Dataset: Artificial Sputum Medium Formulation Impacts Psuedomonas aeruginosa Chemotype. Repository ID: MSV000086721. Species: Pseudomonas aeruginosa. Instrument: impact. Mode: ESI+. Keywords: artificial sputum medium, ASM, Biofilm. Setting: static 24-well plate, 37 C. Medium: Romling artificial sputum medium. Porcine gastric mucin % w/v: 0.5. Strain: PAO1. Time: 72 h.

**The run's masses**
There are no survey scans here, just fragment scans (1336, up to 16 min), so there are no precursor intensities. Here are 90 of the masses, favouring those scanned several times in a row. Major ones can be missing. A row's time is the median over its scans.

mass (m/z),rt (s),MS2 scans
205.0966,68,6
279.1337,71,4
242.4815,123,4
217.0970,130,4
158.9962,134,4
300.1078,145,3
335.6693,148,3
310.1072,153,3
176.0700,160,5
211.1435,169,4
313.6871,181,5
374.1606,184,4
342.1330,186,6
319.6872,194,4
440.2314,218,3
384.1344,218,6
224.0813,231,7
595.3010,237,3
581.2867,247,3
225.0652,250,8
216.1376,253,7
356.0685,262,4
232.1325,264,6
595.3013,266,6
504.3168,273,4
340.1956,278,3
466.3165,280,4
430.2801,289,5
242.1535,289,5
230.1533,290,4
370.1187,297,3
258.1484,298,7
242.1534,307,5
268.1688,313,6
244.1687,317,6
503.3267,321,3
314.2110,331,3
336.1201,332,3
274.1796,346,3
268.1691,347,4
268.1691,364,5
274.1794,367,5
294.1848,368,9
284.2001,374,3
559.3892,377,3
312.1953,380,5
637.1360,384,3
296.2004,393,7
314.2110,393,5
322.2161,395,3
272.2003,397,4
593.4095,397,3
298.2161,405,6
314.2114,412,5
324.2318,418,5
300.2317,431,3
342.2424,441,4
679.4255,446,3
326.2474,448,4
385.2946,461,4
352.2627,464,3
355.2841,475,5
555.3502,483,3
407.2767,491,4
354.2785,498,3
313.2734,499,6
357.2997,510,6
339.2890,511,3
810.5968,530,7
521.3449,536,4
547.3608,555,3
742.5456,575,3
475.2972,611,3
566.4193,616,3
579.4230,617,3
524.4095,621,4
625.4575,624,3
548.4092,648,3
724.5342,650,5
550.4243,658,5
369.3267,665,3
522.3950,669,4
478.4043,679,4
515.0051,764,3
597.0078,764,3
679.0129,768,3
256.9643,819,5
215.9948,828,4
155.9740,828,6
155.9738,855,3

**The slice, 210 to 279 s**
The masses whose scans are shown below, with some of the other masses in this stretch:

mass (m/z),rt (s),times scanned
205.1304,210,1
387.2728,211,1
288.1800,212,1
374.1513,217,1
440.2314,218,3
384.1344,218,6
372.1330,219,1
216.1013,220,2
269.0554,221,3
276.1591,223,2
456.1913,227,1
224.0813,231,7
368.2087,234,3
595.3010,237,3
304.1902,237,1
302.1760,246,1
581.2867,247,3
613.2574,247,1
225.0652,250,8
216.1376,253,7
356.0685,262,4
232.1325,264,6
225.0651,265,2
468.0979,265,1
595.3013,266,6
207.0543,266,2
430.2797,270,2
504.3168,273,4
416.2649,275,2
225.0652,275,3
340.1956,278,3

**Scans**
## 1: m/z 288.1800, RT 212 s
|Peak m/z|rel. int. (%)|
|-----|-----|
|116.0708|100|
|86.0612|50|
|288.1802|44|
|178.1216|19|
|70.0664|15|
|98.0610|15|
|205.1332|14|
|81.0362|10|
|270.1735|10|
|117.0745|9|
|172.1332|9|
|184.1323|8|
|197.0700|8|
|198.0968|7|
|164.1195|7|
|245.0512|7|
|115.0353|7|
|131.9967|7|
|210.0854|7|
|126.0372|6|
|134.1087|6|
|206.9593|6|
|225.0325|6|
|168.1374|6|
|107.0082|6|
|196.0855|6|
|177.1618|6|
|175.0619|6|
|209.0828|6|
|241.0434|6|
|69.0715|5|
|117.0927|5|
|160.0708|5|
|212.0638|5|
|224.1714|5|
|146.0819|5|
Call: The ion is C14H26NO5+.
Peaks: 116.0708 C5H10NO2+ | 146.0819 C6H12NO3+ | 168.1374 C10H18NO+ | 172.1332 C9H18NO2+ | 178.1216 C11H16NO+ | 184.1323 C10H18NO2+ | 288.1802 C14H26NO5+ (precursor)

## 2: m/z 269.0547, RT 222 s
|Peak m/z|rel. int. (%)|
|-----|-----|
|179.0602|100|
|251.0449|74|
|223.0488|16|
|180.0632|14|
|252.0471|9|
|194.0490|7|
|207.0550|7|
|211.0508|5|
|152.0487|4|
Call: [M+H]+ of C14H8N2O4. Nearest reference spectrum Phenazine-1,6-dicarboxylic acid, c1cc(C(=O)O)c2nc3cccc(C(=O)O)c3nc2c1; the fit is partial, so an isomer is as likely. Compound class: Diazanaphthalenes.
Peaks: 152.0487 C11H6N+ | 179.0602 C12H7N2+ | 211.0508 C12H7N2O2+ | 223.0488 C13H7N2O2+

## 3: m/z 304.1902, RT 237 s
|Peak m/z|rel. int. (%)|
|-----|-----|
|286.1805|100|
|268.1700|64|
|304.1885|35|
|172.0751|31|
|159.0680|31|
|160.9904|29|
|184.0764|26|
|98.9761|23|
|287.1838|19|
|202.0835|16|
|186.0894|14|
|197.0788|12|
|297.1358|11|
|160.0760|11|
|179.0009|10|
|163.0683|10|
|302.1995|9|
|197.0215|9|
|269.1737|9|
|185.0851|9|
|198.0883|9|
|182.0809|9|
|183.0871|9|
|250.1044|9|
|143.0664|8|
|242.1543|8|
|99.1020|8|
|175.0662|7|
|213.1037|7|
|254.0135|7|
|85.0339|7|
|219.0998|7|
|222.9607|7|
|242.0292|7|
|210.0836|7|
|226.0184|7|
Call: The ion is C18H26NO3+.
Peaks: 159.0680 C10H9NO+• | 160.0760 C10H10NO+ | 172.0751 C11H10NO+ | 182.0809 C9H12NO3+ | 242.1543 C16H20NO+ | 268.1700 C18H22NO+ | 286.1805 C18H24NO2+ | 304.1885 C18H26NO3+ (precursor)

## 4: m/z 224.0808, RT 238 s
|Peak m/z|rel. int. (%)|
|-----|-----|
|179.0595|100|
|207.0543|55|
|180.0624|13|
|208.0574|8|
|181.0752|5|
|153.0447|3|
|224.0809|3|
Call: Neutral formula C13H9N3O ([M+H]+); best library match phenazine-1-carboxamide, SMILES n1c2ccccc2nc2cccc(C(N)=O)c12. (Organoheterocyclic compounds > Diazanaphthalenes).
Peaks: 179.0595 C12H7N2+ | 207.0543 C13H7N2O+ | 224.0809 C13H10N3O+ (precursor)

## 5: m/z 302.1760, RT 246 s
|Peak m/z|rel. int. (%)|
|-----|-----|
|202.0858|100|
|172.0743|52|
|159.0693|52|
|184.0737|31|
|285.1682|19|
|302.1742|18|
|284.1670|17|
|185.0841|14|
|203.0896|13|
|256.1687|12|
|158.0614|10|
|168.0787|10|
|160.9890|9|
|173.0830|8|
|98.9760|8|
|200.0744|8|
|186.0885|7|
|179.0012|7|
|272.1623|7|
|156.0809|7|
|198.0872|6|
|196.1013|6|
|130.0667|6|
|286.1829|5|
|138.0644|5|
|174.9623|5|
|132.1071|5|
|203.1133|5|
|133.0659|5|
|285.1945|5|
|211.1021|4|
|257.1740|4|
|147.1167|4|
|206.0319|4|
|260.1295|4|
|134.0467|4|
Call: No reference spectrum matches. No formula scored well. Losses from the precursor: H2O to 284.1670. Low-mass fragments fit 156.0809 C11H10N+.

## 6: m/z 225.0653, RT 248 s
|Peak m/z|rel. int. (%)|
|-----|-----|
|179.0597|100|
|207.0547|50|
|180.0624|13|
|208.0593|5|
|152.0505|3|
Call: [M+H]+, C13H8N2O2, O=C(O)c1cccc2nc3ccccc3nc12, phenazine-1-carboxylic acid [level 2]. Compound class: Organoheterocyclic compounds / Diazanaphthalenes.
Peaks: 179.0597 C12H7N2+ | 207.0547 C13H7N2O+

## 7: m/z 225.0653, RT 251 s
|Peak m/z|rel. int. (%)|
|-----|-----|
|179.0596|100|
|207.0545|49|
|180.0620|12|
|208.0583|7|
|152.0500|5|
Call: [M+H]+, C13H8N2O2, O=C(O)c1cccc2nc3ccccc3nc12, phenazine-1-carboxylic acid [level 2]. Class: Organoheterocyclic compounds / Diazanaphthalenes.
Peaks: 152.0500 C11H6N+ | 179.0596 C12H7N2+ | 207.0545 C13H7N2O+

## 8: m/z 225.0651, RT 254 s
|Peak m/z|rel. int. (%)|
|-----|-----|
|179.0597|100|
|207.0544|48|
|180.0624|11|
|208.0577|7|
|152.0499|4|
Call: [M+H]+, C13H8N2O2, C(=O)(O)c1cccc2nc3ccccc3nc12, phenazine-1-carboxylic acid [level 2]. (Organoheterocyclic compounds > Diazanaphthalenes).
Peaks: 152.0499 C11H6N+ | 179.0597 C12H7N2+ | 207.0544 C13H7N2O+

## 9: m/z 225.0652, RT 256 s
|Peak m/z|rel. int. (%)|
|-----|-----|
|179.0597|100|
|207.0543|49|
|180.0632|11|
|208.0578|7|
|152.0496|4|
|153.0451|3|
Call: [M+H]+ of phenazine-1-carboxylic acid (C13H8N2O2); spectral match. O=C(O)c1cccc2nc3ccccc3nc12. Class: Organoheterocyclic compounds / Diazanaphthalenes.
Peaks: 152.0496 C11H6N+ | 179.0597 C12H7N2+ | 207.0543 C13H7N2O+

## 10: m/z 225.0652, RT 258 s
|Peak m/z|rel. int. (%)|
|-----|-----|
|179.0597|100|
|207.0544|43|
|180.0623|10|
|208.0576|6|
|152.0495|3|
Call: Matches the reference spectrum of phenazine-1-carboxylic acid. Formula C13H8N2O2, ion [M+H]+, structure O=C(O)c1cccc2nc3ccccc3nc12. Belongs to Organoheterocyclic compounds / Diazanaphthalenes.
Peaks: 152.0495 C11H6N+ | 179.0597 C12H7N2+ | 207.0544 C13H7N2O+

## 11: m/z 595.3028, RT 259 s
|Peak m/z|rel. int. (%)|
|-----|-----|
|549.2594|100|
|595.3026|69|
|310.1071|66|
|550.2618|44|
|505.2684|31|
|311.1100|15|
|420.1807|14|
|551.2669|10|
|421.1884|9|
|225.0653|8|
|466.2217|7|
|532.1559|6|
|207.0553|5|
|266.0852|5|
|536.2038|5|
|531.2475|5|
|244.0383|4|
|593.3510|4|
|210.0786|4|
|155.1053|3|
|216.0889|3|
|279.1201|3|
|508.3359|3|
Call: Formula C32H35FN10O ([M+H]+), rings plus double bonds: 20. No structure assigned.
Peaks: 207.0553 C13H7N2O+ | 310.1071 C19H12N5+ | 420.1807 C26H22N5O+ | 549.2594 C30H30FN10+ | 595.3026 C32H36FN10O+ (precursor)

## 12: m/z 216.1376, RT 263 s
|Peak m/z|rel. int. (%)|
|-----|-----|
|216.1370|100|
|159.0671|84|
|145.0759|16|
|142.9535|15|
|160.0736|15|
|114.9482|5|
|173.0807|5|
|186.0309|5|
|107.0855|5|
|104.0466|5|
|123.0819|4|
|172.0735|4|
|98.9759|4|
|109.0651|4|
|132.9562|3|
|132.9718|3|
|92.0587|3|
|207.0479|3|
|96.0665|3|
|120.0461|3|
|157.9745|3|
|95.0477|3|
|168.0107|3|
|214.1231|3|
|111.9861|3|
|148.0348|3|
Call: C14H18NO+; most likely C14H17NO as [M+H]+. No structure assigned.
Structure candidates for C14H17NO [M+H]+, most likely first: Pseudane V, CCCCCc1cc(=O)c2ccccc2[nH]1 0.47 | 2-isopentylquinoline-4-one, CC(C)CCc1cc(=O)c2ccccc2[nH]1 0.08 | other 0.45
Peaks: 107.0855 C8H11+ | 109.0651 C7H9O+ | 159.0671 C10H9NO+• | 216.1370 C14H18NO+ (precursor)

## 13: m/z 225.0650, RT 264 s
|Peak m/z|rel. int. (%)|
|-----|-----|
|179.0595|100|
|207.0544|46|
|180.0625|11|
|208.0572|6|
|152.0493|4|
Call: [M+H]+ of phenazine-1-carboxylic acid (C13H8N2O2); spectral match. O=C(O)c1cccc2nc3ccccc3nc12. (Diazanaphthalenes).
Peaks: 152.0493 C11H6N+ | 179.0595 C12H7N2+ | 207.0544 C13H7N2O+

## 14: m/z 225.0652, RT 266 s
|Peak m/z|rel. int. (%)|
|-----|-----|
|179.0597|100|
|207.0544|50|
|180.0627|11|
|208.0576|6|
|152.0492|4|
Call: C13H8N2O2, seen as [M+H]+. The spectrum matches phenazine-1-carboxylic acid, O=C(O)c1cccc2nc3ccccc3nc12 (MSI level 2). Belongs to Organoheterocyclic compounds / Diazanaphthalenes.
Peaks: 152.0492 C11H6N+ | 179.0597 C12H7N2+ | 207.0544 C13H7N2O+

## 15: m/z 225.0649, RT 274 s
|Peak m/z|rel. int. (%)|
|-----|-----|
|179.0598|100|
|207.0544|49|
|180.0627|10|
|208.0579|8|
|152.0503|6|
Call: [M+H]+, C13H8N2O2, O=C(O)c1cccc2nc3ccccc3nc12, phenazine-1-carboxylic acid [level 2]. Belongs to Organoheterocyclic compounds / Diazanaphthalenes.
Peaks: 179.0598 C12H7N2+ | 207.0544 C13H7N2O+

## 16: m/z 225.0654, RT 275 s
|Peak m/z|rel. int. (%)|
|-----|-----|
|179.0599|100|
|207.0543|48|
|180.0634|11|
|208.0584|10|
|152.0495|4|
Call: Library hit: phenazine-1-carboxylic acid; C13H8N2O2; [M+H]+; O=C(O)c1cccc2nc3ccccc3nc12. Compound class: Organoheterocyclic compounds / Diazanaphthalenes.
Peaks: 152.0495 C11H6N+ | 179.0599 C12H7N2+ | 207.0543 C13H7N2O+

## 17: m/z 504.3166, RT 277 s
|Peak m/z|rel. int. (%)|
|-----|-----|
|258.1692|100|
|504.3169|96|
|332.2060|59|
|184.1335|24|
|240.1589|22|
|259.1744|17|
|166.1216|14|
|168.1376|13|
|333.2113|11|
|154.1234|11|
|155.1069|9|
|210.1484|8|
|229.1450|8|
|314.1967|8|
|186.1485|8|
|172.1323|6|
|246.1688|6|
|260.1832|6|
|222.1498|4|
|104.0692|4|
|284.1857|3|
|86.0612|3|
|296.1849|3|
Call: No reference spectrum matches. No formula scored well. Low-mass fragments fit 155.1069 C9H15O2+, 154.1234 C9H16NO+.

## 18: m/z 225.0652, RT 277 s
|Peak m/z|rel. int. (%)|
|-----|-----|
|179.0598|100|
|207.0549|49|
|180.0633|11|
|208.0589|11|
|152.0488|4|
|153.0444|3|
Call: Neutral formula C13H8N2O2 ([M+H]+); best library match phenazine-1-carboxylic acid, SMILES O=C(O)c1cccc2nc3ccccc3nc12. Compound class: Diazanaphthalenes.
Peaks: 152.0488 C11H6N+ | 179.0598 C12H7N2+ | 207.0549 C13H7N2O+

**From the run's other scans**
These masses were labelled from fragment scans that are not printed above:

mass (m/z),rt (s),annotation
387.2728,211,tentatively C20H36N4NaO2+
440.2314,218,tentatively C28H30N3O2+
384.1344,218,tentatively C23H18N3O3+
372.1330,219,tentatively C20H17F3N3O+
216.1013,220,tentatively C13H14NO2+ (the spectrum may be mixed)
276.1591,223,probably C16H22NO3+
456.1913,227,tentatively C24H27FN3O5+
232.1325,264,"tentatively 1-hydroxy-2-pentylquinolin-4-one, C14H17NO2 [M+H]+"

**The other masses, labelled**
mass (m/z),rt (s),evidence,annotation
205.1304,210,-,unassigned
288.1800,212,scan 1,C14H26NO5+
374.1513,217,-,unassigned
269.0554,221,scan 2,"tentatively Phenazine-1,6-dicarboxylic acid or an isomer, C14H8N2O4 [M+H]+"
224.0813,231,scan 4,"putatively phenazine-1-carboxamide, C13H9N3O [M+H]+"
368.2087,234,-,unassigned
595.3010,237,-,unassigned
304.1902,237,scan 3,C18H26NO3+
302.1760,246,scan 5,unassigned
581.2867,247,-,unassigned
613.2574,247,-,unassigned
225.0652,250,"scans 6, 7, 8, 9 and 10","putatively phenazine-1-carboxylic acid, C13H8N2O2 [M+H]+"
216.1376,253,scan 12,probably C14H17NO [M+H]+
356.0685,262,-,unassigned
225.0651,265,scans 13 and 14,"putatively phenazine-1-carboxylic acid, C13H8N2O2 [M+H]+"
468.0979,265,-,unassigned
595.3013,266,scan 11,probably C32H35FN10O [M+H]+
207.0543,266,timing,probably [M+H-H2O]+ of the molecule that gives 225.0651 (putatively phenazine-1-carboxylic acid)
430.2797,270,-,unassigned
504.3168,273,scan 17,unassigned
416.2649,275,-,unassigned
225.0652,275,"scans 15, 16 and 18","putatively phenazine-1-carboxylic acid, C13H8N2O2 [M+H]+"
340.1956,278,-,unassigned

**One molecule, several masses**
- At 265 s, 2 masses probably come from one molecule, putatively phenazine-1-carboxylic acid (C13H8N2O2): 225.0651 [M+H]+ and 207.0543 [M+H-H2O]+.